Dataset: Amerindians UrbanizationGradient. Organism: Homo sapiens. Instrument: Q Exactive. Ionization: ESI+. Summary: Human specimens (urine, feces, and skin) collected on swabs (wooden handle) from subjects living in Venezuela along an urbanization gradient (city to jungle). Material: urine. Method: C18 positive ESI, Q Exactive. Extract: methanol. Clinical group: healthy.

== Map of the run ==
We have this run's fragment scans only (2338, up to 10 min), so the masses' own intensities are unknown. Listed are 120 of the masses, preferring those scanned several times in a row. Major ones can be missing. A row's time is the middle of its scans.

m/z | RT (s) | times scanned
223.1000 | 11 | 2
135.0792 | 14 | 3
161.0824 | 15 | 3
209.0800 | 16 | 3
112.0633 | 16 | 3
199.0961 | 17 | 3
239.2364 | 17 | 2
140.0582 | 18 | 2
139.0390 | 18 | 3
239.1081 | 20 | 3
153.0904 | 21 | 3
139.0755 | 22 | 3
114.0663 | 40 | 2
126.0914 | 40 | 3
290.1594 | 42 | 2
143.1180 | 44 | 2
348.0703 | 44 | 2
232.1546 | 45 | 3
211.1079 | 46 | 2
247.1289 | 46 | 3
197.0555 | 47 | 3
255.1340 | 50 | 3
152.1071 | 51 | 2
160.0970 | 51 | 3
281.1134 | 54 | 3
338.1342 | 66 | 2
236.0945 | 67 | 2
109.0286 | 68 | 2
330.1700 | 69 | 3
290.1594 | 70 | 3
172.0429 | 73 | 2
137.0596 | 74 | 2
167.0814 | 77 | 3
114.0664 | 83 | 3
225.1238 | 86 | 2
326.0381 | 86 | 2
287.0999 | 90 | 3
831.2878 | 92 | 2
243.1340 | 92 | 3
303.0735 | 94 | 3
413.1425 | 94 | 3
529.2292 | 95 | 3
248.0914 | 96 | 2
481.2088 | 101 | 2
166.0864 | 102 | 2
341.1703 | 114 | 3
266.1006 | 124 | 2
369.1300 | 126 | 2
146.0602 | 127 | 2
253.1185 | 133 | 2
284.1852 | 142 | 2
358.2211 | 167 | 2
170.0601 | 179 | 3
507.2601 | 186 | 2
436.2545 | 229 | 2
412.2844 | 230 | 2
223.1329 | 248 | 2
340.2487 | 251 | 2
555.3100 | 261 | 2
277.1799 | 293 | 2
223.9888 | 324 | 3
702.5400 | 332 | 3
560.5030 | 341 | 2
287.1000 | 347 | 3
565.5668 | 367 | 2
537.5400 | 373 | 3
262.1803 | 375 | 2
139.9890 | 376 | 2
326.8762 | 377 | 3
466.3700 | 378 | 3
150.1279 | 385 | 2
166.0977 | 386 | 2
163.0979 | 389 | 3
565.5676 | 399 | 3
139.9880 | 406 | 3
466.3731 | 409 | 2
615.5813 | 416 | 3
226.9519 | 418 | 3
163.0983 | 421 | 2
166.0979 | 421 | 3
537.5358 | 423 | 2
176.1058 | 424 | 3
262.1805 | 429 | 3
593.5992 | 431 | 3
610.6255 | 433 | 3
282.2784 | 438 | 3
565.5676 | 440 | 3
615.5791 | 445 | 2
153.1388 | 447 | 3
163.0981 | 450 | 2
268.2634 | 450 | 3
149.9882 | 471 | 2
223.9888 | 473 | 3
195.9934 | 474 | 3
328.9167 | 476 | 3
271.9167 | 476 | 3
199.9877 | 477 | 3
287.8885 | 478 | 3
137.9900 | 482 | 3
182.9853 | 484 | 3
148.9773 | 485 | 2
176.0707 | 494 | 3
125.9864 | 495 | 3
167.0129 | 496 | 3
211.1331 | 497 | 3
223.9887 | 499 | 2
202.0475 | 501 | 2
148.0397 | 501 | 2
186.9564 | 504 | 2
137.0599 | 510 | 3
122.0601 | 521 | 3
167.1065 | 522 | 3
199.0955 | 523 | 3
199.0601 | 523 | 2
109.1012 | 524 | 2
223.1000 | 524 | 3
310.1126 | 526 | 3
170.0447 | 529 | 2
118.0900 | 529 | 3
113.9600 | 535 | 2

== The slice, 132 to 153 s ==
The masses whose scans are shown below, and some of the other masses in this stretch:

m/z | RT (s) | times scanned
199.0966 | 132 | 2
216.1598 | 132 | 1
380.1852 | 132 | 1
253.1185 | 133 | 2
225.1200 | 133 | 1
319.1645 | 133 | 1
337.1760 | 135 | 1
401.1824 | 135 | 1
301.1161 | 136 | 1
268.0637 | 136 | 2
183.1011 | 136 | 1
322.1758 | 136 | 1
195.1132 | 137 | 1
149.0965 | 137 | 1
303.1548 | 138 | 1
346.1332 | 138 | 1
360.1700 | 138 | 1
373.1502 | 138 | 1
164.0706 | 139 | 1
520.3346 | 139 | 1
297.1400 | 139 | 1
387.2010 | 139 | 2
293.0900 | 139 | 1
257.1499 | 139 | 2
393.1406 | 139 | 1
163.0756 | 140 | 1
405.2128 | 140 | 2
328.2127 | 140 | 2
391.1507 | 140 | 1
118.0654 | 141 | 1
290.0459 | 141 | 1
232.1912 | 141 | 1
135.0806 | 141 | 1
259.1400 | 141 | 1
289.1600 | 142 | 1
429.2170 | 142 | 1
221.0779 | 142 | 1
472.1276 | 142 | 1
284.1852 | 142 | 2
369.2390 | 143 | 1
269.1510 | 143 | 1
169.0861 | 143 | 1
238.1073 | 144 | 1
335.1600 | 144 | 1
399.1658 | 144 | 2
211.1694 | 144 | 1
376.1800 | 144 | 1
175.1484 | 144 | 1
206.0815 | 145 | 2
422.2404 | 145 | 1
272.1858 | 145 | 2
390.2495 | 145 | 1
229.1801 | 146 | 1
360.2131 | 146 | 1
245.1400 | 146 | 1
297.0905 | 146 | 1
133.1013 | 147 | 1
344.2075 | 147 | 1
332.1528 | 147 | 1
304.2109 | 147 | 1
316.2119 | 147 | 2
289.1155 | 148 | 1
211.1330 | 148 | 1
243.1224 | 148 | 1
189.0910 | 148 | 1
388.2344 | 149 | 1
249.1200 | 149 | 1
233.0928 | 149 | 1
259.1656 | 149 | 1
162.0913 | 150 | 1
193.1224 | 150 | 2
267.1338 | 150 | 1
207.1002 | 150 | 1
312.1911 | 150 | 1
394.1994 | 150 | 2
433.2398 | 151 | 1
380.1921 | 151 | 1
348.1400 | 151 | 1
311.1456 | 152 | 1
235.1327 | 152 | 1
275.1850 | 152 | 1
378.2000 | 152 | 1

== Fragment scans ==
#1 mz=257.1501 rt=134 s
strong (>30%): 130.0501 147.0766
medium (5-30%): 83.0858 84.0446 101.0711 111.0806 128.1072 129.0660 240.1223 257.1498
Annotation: Likely formula C12H20N2O4 ([M+H]+, ion C12H21N2O4+). (p = 0.74). Class: Carboxylic acids and derivatives.
Peak formulas, by exact mass:
83.0858: C6H11+ (C6H10N2O4 lost)
84.0446: C4H6NO+ (C8H15NO3 lost)
101.0711: C4H9N2O+ (C8H12O3 lost)
111.0806: C7H11O+ (C5H10N2O3 lost)
128.1072: C7H14NO+ (C5H7NO3 lost)
129.0660: C5H9N2O2+ (C7H12O2 lost)
130.0501: C5H8NO3+ (C7H13NO lost)
147.0766: C5H11N2O3+ (C7H10O lost)
240.1223: C12H18NO4+ (NH3 lost)
257.1498: C12H21N2O4+ precursor
Structure candidates for C12H20N2O4 [M+H]+, most likely first:
N(2)-[(2E)-3-methylhex-2-enoyl]-glutamine, CCCC(C)=CC(=O)NC(CCC(N)=O)C(=O)O, p=0.17
5-amino-2-(hept-2-enoylamino)-5-oxopentanoic acid, CCCCC=CC(=O)NC(CCC(N)=O)C(=O)O (in silico), p=0.06
something else, p=0.77

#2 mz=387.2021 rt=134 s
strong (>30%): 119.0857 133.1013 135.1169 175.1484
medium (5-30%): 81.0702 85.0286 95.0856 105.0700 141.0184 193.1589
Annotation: Likely formula C19H30O8 ([M+H]+, ion C19H31O8+). (p = 0.80).
Peak formulas, by exact mass:
81.0702: C6H9+
85.0286: C4H5O2+
95.0856: C7H11+
105.0700: C8H9+
119.0857: C9H11+
133.1013: C10H13+
135.1169: C10H15+
141.0184: C6H5O4+
175.1484: C13H19+
193.1589: C13H21O+ (C6H10O7 lost)

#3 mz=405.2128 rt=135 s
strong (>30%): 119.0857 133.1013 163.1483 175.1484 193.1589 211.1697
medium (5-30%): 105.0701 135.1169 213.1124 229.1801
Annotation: Likely formula C19H32O9 ([M+H]+, ion C19H33O9+). (p = 0.83).
Peak formulas, by exact mass:
105.0701: C8H9+
119.0857: C9H11+
133.1013: C10H13+
135.1169: C10H15+
163.1483: C12H19+
175.1484: C13H19+
193.1589: C13H21O+
211.1697: C13H23O2+ (C6H10O7 lost)
213.1124: C11H17O4+ (C8H16O5 lost)
229.1801: C13H25O3+ (C6H8O6 lost)

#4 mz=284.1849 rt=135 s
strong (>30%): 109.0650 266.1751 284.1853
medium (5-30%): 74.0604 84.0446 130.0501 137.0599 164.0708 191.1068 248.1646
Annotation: Best ion formula, uncertain: C15H26NO4+. (p = 0.80).
Peak formulas, by exact mass:
74.0604: C3H8NO+
84.0446: C4H6NO+
109.0650: C7H9O+ (C8H17NO3 lost)
130.0501: C5H8NO3+ (C10H18O lost)
137.0599: C8H9O2+ (C7H17NO2 lost)
191.1068: C12H15O2+
248.1646: C15H22NO2+ (2 H2O lost)
266.1751: C15H24NO3+ (H2O lost)
284.1853: C15H26NO4+ precursor

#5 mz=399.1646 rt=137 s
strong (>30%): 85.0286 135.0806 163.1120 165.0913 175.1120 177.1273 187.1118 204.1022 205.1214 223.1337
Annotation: Best ion formula, uncertain: C19H27O9+. (p = 0.52).
Peak formulas, by exact mass:
85.0286: C4H5O2+
135.0806: C9H11O+
163.1120: C11H15O+
165.0913: C10H13O2+
175.1120: C12H15O+
177.1273: C12H17O+
187.1118: C13H15O+
205.1214: C13H17O2+ (C6H10O7 lost)
223.1337: C13H19O3+ (C6H8O6 lost)

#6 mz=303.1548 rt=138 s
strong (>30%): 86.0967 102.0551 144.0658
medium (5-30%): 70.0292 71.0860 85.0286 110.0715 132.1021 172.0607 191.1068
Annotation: Likely formula C13H22N2O6 ([M+H]+, ion C13H23N2O6+). (p = 0.88). Class: Carboxylic acids and derivatives.
Peak formulas, by exact mass:
70.0292: C3H4NO+
71.0860: C5H11+
85.0286: C4H5O2+
86.0967: C5H12N+
102.0551: C4H8NO2+
132.1021: C6H14NO2+ (C7H9NO4 lost)
144.0658: C6H10NO3+ (C7H13NO3 lost)
172.0607: C7H10NO4+ (C6H13NO2 lost)
191.1068: C12H15O2+

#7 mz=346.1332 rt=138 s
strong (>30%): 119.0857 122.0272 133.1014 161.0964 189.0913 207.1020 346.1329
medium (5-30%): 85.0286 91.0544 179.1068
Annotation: Likely formula C15H23NO6S ([M+H]+, ion C15H24NO6S+). (p = 0.81).
Peak formulas, by exact mass:
85.0286: C4H5O2+
91.0544: C7H7+
119.0857: C9H11+
122.0272: C3H8NO2S+
133.1014: C10H13+
161.0964: C11H13O+ (C4H11NO5S lost)
179.1068: C11H15O2+ (C4H9NO4S lost)
189.0913: C12H13O2+
207.1020: C12H15O3+ (C3H9NO3S lost)
346.1329: C15H24NO6S+ precursor

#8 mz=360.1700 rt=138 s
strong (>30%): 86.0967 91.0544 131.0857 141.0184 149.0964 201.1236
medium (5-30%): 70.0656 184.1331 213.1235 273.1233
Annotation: Small ions: 131.0857 C10H11+, 91.0544 C7H7+, 86.0967 C5H12N+, 70.0656 C4H8N+. Possible markers: 91.0544 (benzyl or tropylium), 86.0967 (leucine or isoleucine immonium), 70.0656 (proline immonium).

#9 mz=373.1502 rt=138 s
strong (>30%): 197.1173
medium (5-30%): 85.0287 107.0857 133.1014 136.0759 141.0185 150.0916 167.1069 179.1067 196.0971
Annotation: Likely formula C17H24O9 ([M+H]+, ion C17H25O9+). (p = 0.97).
Peak formulas, by exact mass:
85.0287: C4H5O2+
107.0857: C8H11+
133.1014: C10H13+
141.0185: C6H5O4+
167.1069: C10H15O2+
179.1067: C11H15O2+ (C6H10O7 lost)
197.1173: C11H17O3+ (C6H8O6 lost)

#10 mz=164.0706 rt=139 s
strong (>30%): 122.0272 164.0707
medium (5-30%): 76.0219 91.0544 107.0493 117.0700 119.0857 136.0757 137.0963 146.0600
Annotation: Best ion formula, uncertain: C9H10NO2+.

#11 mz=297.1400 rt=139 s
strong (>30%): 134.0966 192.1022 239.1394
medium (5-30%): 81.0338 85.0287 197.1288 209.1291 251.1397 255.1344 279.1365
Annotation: Small ions: 134.0966 C9H12N+, 85.0287 C4H5O2+.

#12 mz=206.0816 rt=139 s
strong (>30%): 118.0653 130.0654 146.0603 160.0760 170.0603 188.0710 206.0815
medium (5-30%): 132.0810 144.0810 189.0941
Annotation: Level 2: Indolelactic acid | C11H11NO3 | [M+H]+ | O=C(O)C(O)Cc1c[nH]c2ccccc12.
Peak formulas, by exact mass:
118.0653: C8H8N+ (*c1c[nH]c2ccccc12)
130.0654: C9H8N+ indolylmethyl (quinolinium)
132.0810: C9H10N+ (*Cc1c[nH]c2ccccc12)
144.0810: C10H10N+ (CH2O3 lost)
146.0603: C9H8NO+ (C2H4O2 lost)
160.0760: C10H10NO+ (CH2O2 lost)
170.0603: C11H8NO+ (2 H2O lost)
188.0710: C11H10NO2+ (H2O lost)
206.0815: C11H12NO3+ precursor

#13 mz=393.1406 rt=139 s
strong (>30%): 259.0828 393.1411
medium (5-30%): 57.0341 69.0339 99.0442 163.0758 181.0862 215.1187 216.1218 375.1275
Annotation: Likely formula C17H20N4O7 ([M+H]+, ion C17H21N4O7+). (p = 0.76).
Peak formulas, by exact mass:
57.0341: C3H5O+
69.0339: C4H5O+
99.0442: C5H7O2+
163.0758: C10H11O2+
181.0862: C10H13O3+
215.1187: C13H15N2O+ (C4H6N2O6 lost)
393.1411: C17H21N4O7+ precursor
Structure candidates for C17H20N4O7 [M+H]+, most likely first:
Cc1cc2nc3c(=O)[nH]c(=O)nc-3n(CC(O)C(O)C(O)CO)c2cc1CO, p=0.06
Riboflavol, Cc1cc2nc3c(=O)n(O)c(=O)nc-3n(CC(O)C(O)C(O)CO)c2cc1C, p=0.05
Cc1cc2c(nc3c(=O)[nH]c(=O)nc-3n2CC(O)C(O)C(O)CO)c(O)c1C (in silico), p=0.03
something else, p=0.86

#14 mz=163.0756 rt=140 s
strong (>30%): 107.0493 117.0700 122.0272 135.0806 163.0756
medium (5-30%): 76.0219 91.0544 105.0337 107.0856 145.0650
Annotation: Neutral losses: H2O to 145.0650, CO to 135.0806, CH2O2 to 117.0700. Small ions: 117.0700 C9H9+, 107.0856 C8H11+, 91.0544 C7H7+. Possible markers: 91.0544 (benzyl or tropylium).

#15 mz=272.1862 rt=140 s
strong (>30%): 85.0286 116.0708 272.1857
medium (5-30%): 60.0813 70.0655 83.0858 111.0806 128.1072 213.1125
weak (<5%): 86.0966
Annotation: Fragments are those of a acylcarnitine. Mass fits CAR 7:1, C14H25NO4, as [M+H]+.
Peak formulas, by exact mass:
60.0813: C3H10N+
70.0655: C4H8N+
83.0858: C6H11+ (C8H15NO4 lost)
85.0286: C4H5O2+ (C10H21NO2 lost)
86.0966: C5H12N+ (C9H14O4 lost)
111.0806: C7H11O+ (C7H15NO3 lost)
116.0708: C5H10NO2+ (C9H16O2 lost)
128.1072: C7H14NO+ (C7H12O3 lost)
213.1125: C11H17O4+ (C3H9N lost)
272.1857: C14H26NO4+ precursor

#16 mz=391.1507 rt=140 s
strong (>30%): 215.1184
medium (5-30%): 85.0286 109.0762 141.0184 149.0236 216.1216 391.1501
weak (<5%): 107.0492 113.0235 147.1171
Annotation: Neutral losses: C6H8O6 to 215.1184. Small ions: 109.0762 C6H9N2+, 85.0286 C4H5O2+. Ranked ion formulas (unconfirmed): C19H23N2O7+ 0.35.

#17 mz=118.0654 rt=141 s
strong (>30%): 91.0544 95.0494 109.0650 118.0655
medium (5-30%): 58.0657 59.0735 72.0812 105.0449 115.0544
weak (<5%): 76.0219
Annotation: The ion is C8H8N+. May be an in-source fragment.

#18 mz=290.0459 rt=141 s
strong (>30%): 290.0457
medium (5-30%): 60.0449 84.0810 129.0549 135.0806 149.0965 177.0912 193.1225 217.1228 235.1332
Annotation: Tentatively Aladorian, COc1ccc2c(c1)CN(C(=O)C(=O)O)CCS2 (C12H13NO4S, [M+Na]+). (p = 0.58).
Peak formulas, by exact mass:
60.0449: C2H6NO+
84.0810: C5H10N+
129.0549: C6H9O3+ (C6H4NNaOS lost)
135.0806: C9H11O+ (C3H2NNaO3S lost)
149.0965: C10H13O+ (C2NNaO3S lost)
177.0912: C11H13O2+ (CNNaO2S lost)
290.0457: C12H13NNaO4S+ precursor
Structure candidates for C12H13NO4S [M+Na]+, most likely first:
Aladorian, COc1ccc2c(c1)CN(C(=O)C(=O)O)CCS2, p=0.58
6-methylsulfonyl-1-(oxiran-2-ylmethoxy)indole, CS(=O)(=O)c1ccc2ccn(OCC3CO3)c2c1, p=0.06
something else, p=0.36

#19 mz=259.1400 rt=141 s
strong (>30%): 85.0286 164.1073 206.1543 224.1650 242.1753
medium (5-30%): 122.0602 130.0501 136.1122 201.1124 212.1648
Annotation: Small ions: 136.1122 C9H14N+, 130.0501 C5H8NO3+, 85.0286 C4H5O2+.

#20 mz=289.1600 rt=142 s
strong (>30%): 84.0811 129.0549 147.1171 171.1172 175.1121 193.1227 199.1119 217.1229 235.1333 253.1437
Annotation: Small ions: 171.1172 C13H15+, 84.0811 C5H10N+. Possible markers: 84.0811 (lysine or pipecolate immonium).

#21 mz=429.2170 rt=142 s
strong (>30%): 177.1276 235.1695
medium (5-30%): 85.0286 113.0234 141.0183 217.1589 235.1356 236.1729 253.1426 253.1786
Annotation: Small ions: 113.0234 C5H5O3+, 85.0286 C4H5O2+.

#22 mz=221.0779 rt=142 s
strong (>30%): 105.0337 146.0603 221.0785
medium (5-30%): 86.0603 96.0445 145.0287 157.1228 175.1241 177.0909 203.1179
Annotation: Best ion formula, uncertain: C10H14NaO4+. Another ion of the same compound would help confirm this.

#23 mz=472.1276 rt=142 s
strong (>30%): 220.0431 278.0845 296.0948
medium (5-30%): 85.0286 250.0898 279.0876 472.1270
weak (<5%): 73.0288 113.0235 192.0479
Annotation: Neutral losses: C6H8O6 to 296.0948. Small ions: 85.0286 C4H5O2+. Ranked ion formulas (unconfirmed): C20H26NO10S+ 0.18.

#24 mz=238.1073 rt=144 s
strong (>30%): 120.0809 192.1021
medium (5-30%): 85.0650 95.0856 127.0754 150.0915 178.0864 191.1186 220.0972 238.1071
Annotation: Likely formula C12H15NO4 ([M+H]+, ion C12H16NO4+). (p = 0.94). Class: Carboxylic acids and derivatives.
Peak formulas, by exact mass:
85.0650: C5H9O+ (C7H7NO3 lost)
95.0856: C7H11+ (C5H5NO4 lost)
120.0809: C8H10N+ (C4H6O4 lost)
127.0754: C7H11O2+ (C5H5NO2 lost)
150.0915: C9H12NO+ (C3H4O3 lost)
178.0864: C10H12NO2+ (C2H4O2 lost)
192.1021: C11H14NO2+ (CH2O2 lost)
220.0972: C12H14NO3+ (H2O lost)
238.1071: C12H16NO4+ precursor
Structure candidates for C12H15NO4 [M+H]+, most likely first:
N-lactoyl-phenylalanine, CC(O)C(=O)NC(Cc1ccccc1)C(=O)O, p=0.21
something else, p=0.79

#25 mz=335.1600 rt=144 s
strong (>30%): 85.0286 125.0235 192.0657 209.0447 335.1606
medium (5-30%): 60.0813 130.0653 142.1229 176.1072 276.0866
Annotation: Likely formula C17H22N2O5 ([M+H]+, ion C17H23N2O5+). (p = 0.74).
Peak formulas, by exact mass:
60.0813: C3H10N+
85.0286: C4H5O2+
125.0235: C6H5O3+
130.0653: C9H8N+
142.1229: C8H16NO+ (C9H7NO4 lost)
176.1072: C11H14NO+ (C6H9NO4 lost)
192.0657: C10H10NO3+ (C7H13NO2 lost)
209.0447: C10H9O5+ (C7H14N2 lost)
276.0866: C14H14NO5+ (C3H9N lost)
335.1606: C17H23N2O5+ precursor

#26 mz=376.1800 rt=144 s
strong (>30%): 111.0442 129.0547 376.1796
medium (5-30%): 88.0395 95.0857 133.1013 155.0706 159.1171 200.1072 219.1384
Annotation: Best ion formula, uncertain: C17H30NO6S+. (p = 0.71).
Peak formulas, by exact mass:
88.0395: C3H6NO2+
95.0857: C7H11+
111.0442: C6H7O2+
129.0547: C6H9O3+
133.1013: C10H13+
155.0706: C8H11O3+
159.1171: C12H15+
200.1072: C13H14NO+
219.1384: C14H19O2+
376.1796: C17H30NO6S+ precursor

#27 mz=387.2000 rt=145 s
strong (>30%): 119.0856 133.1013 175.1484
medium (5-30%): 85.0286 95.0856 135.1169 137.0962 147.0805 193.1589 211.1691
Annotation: Elutes with scan 3, and the two masses fit one molecule, C19H32O9, as [M+H]+ there and [M+H-H2O]+ here. That would make the ion C19H31O8+.
Peak formulas, by exact mass:
85.0286: C4H5O2+
95.0856: C7H11+
119.0856: C9H11+
133.1013: C10H13+
135.1169: C10H15+
137.0962: C9H13O+
147.0805: C10H11O+
175.1484: C13H19+
193.1589: C13H21O+ (C6H10O7 lost)
211.1691: C13H23O2+ (C6H8O6 lost)

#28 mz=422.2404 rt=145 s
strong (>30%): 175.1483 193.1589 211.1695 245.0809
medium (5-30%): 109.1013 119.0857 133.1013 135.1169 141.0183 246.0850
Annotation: Best ion formula, uncertain: C19H36NO9+. Another ion of the same compound would help confirm this. (p = 0.69).
Peak formulas, by exact mass:
109.1013: C8H13+
119.0857: C9H11+
133.1013: C10H13+
135.1169: C10H15+
141.0183: C6H5O4+
175.1483: C13H19+
193.1589: C13H21O+
211.1695: C13H23O2+

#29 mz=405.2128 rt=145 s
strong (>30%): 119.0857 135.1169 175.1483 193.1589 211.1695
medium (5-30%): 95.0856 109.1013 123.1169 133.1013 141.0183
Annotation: Likely formula C19H32O9 ([M+H]+, ion C19H33O9+). Another ion of the same compound would help confirm this. (p = 0.74).
Peak formulas, by exact mass:
95.0856: C7H11+
109.1013: C8H13+
119.0857: C9H11+
123.1169: C9H15+
133.1013: C10H13+
135.1169: C10H15+
141.0183: C6H5O4+
175.1483: C13H19+
193.1589: C13H21O+
211.1695: C13H23O2+ (C6H10O7 lost)

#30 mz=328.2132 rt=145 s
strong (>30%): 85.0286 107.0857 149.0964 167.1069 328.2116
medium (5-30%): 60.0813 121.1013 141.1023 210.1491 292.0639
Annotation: CAR 10:2;O, C17H29NO5, [M+H]+; acylcarnitine by its class-specific fragments. The places of the oxygens and of any double bond are not determined.
Peak formulas, by exact mass:
60.0813: C3H10N+
85.0286: C4H5O2+
107.0857: C8H11+
121.1013: C9H13+
149.0964: C10H13O+ (C7H17NO4 lost)
167.1069: C10H15O2+ (C7H15NO3 lost)
210.1491: C12H20NO2+ (C5H10O3 lost)
328.2116: C17H30NO5+ precursor

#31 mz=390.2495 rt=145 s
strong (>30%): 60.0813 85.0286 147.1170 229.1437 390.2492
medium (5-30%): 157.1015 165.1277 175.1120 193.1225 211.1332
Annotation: Likely formula C19H35NO7 ([M+H]+, ion C19H36NO7+). (p = 0.98).
Peak formulas, by exact mass:
60.0813: C3H10N+
85.0286: C4H5O2+
147.1170: C11H15+
157.1015: C12H13+
165.1277: C11H17O+
175.1120: C12H15O+
193.1225: C12H17O2+
211.1332: C12H19O3+ (C7H17NO4 lost)
229.1437: C12H21O4+ (C7H15NO3 lost)
390.2492: C19H36NO7+ precursor

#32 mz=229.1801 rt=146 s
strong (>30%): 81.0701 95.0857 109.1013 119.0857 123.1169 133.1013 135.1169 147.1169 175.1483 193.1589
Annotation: Neutral losses: 2 H2O to 193.1589, 3 H2O to 175.1483. Small ions: 123.1169 C9H15+, 109.1013 C8H13+, 95.0857 C7H11+, 81.0701 C6H9+.

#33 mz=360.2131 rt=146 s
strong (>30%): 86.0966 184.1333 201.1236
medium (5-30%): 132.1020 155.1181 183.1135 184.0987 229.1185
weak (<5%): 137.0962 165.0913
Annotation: Tentatively Asp-Ile-Ile, CCC(C)C(NC(=O)C(NC(=O)C(N)CC(=O)O)C(C)CC)C(=O)O or a related isomer (C16H29N3O6, [M+H]+). (p = 0.51).
Peak formulas, by exact mass:
86.0966: C5H12N+
132.1020: C6H14NO2+
137.0962: C9H13O+
155.1181: C8H15N2O+
165.0913: C10H13O2+ (C6H17N3O4 lost)
183.1135: C9H15N2O2+ (C7H15NO4 lost)
184.1333: C10H18NO2+ (C6H12N2O4 lost)
201.1236: C9H17N2O3+ (C7H13NO3 lost)
229.1185: C10H17N2O4+ (C6H13NO2 lost)

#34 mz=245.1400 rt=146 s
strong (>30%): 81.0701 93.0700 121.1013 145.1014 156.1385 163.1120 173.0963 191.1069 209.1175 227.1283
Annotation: Small ions: 121.1013 C9H13+, 93.0700 C7H9+, 81.0701 C6H9+.

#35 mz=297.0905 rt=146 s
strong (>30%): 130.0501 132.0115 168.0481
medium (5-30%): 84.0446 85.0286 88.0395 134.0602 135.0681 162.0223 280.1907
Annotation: Neutral losses: C5H7NO3 to 168.0481. Ranked ion formulas (unconfirmed): C13H17N2O4S+ 0.66. Top candidate: [M+H]+ of C13H16N2O4S. Under C13H17N2O4S+: assigned ions: 168.0481 C8H10NOS+, 162.0223 C5H8NO3S+, 134.0602 C8H8NO+, 132.0115 C4H6NO2S+, 130.0501 C5H8NO3+, 88.0395 C3H6NO2+, 85.0286 C4H5O2+, 84.0446 C4H6NO+.

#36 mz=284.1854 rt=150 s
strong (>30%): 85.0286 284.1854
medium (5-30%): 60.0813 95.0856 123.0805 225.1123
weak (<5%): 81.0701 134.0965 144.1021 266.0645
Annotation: [M+H]+ of CAR 8:2, C15H25NO4 (rule-based lipid annotation).
Peak formulas, by exact mass:
60.0813: C3H10N+
85.0286: C4H5O2+ (C11H21NO2 lost)
95.0856: C7H11+ (C8H15NO4 lost)
123.0805: C8H11O+ (C7H15NO3 lost)
134.0965: C9H12N+ (C6H14O4 lost)
225.1123: C12H17O4+ (C3H9N lost)
284.1854: C15H26NO4+ precursor

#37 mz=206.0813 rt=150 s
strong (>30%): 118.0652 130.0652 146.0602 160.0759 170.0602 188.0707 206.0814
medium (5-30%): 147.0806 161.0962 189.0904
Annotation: [M+H]+ of C11H11NO3, probably Indolelactic acid, O=C(O)C(O)Cc1c[nH]c2ccccc12. (p = 0.87). Class: Indoles and derivatives.
Peak formulas, by exact mass:
118.0652: C8H8N+ (*c1c[nH]c2ccccc12)
130.0652: C9H8N+ indolylmethyl (quinolinium)
146.0602: C9H8NO+ (C2H4O2 lost)
147.0806: C10H11O+ (CHNO2 lost)
160.0759: C10H10NO+ (CH2O2 lost)
170.0602: C11H8NO+ (2 H2O lost)
188.0707: C11H10NO2+ (H2O lost)
206.0814: C11H12NO3+ precursor
Structure candidates for C11H11NO3 [M+H]+, most likely first:
Indolelactic acid, O=C(O)C(O)Cc1c[nH]c2ccccc12, p=0.87
something else, p=0.13

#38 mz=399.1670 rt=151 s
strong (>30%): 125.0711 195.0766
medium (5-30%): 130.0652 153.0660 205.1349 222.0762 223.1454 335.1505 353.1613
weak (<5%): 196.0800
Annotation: Likely formula C20H22N4O5 ([M+H]+, ion C20H23N4O5+). (p = 0.97). Class: Carboxylic acids and derivatives.
Peak formulas, by exact mass:
125.0711: C6H9N2O+
130.0652: C9H8N+
153.0660: C7H9N2O2+
195.0766: C9H11N2O3+
205.1349: C12H17N2O+ (C8H6N2O4 lost)
222.0762: C11H12NO4+ (C9H11N3O lost)
223.1454: C12H19N2O2+ (C8H4N2O3 lost)
335.1505: C19H19N4O2+ (CH2O2 + H2O lost)
353.1613: C19H21N4O3+ (CH2O2 lost)
Structure candidates for C20H22N4O5 [M+H]+, most likely first:
O=C(CC1NC(=O)C2CCCN2C1=O)NC(Cc1c[nH]c2ccccc12)C(=O)O (in silico), p=0.21
something else, p=0.79

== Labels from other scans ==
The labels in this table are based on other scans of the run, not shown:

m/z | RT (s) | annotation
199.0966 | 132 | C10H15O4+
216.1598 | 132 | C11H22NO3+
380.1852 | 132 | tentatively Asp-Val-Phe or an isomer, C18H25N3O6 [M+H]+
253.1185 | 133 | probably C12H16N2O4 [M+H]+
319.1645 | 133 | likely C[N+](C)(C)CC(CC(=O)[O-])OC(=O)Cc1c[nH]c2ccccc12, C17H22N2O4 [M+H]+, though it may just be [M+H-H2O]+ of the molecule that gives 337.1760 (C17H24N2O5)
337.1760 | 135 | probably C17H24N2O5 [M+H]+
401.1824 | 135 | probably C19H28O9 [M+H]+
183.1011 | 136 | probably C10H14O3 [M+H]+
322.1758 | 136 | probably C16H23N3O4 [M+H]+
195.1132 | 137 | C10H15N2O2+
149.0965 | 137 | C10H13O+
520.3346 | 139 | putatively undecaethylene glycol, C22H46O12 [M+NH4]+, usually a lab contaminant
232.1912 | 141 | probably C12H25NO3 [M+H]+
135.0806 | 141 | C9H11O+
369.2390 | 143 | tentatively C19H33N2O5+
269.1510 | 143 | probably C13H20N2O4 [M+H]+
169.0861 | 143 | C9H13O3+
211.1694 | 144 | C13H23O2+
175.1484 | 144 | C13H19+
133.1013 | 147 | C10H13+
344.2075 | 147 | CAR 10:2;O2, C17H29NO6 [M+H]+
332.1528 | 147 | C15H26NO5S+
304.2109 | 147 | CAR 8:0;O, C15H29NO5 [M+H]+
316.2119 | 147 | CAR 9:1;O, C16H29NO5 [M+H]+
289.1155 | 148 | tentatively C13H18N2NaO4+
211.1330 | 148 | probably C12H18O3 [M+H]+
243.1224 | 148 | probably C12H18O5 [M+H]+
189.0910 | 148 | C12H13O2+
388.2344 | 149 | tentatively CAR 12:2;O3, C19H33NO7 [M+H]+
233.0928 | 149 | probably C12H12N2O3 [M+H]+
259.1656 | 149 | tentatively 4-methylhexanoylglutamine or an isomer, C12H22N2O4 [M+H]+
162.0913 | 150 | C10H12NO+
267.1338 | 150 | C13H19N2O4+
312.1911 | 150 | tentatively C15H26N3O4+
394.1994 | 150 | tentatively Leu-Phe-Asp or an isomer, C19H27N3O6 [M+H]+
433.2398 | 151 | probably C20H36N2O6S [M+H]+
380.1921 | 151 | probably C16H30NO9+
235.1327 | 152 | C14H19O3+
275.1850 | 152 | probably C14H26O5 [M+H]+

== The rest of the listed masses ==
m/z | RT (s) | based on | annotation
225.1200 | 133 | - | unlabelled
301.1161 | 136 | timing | probably [M+2Na-H]+ of the molecule that gives 257.1499 (C12H20N2O4)
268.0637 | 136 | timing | probably [M+H]+ of the molecule that gives 290.0459 (tentatively Aladorian)
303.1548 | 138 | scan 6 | probably C13H22N2O6 [M+H]+
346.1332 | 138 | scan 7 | probably C15H23NO6S [M+H]+
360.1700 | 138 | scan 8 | unlabelled
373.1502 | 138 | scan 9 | probably C17H24O9 [M+H]+
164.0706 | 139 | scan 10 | tentatively C9H10NO2+
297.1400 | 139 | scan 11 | unlabelled
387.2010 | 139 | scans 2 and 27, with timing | probably [M+H-H2O]+ of the molecule that gives 405.2128 (C19H32O9)
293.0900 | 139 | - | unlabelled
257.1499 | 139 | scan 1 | probably C12H20N2O4 [M+H]+
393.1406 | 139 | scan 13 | probably C17H20N4O7 [M+H]+
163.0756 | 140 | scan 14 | unlabelled
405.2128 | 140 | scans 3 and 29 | probably C19H32O9 [M+H]+
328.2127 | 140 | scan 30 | CAR 10:2;O, C17H29NO5 [M+H]+
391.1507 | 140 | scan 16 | unlabelled
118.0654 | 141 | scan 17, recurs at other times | probably C8H8N+ (perhaps background, or a peak's tail)
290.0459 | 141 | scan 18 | tentatively Aladorian, C12H13NO4S [M+Na]+
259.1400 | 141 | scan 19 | unlabelled
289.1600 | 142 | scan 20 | unlabelled
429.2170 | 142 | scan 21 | unlabelled
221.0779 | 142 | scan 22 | tentatively C10H14NaO4+
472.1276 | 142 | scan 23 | unlabelled
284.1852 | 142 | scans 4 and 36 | CAR 8:2, C15H25NO4 [M+H]+
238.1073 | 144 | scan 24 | probably C12H15NO4 [M+H]+
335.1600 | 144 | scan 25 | probably C17H22N2O5 [M+H]+
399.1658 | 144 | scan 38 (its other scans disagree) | probably C20H22N4O5 [M+H]+
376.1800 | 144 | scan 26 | tentatively C17H30NO6S+
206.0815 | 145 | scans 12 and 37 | putatively Indolelactic acid, C11H11NO3 [M+H]+
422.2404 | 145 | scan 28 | tentatively C19H36NO9+
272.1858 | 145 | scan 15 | CAR 7:1, C14H25NO4 [M+H]+
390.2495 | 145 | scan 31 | probably C19H35NO7 [M+H]+
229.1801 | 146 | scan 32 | unlabelled
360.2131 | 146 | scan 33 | tentatively Asp-Ile-Ile or an isomer, C16H29N3O6 [M+H]+
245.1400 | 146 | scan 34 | unlabelled
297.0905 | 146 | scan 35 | unlabelled
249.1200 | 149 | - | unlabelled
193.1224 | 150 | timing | probably [M+H-H2O]+ of the molecule that gives 211.1330 (C12H18O3)
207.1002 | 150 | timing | probably [M+H-2H2O]+ of the molecule that gives 243.1224 (C12H18O5)
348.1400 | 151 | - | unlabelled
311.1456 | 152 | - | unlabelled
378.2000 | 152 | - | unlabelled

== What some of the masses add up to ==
- At 139 s, 2 masses probably come from one molecule, C12H20N2O4: 257.1499 [M+H]+ and 301.1161 [M+2Na-H]+.
- At 140 s, 2 masses probably come from one molecule, C19H32O9: 405.2128 [M+H]+ and 387.2010 [M+H-H2O]+.
- At 141 s, 2 masses probably come from one molecule, tentatively Aladorian (C12H13NO4S): 290.0459 [M+Na]+ and 268.0637 [M+H]+.
- At 148 s, 2 masses probably come from one molecule, C12H18O3: 211.1330 [M+H]+ and 193.1224 [M+H-H2O]+.
- At 148 s, 2 masses probably come from one molecule, C12H18O5: 243.1224 [M+H]+ and 207.1002 [M+H-2H2O]+.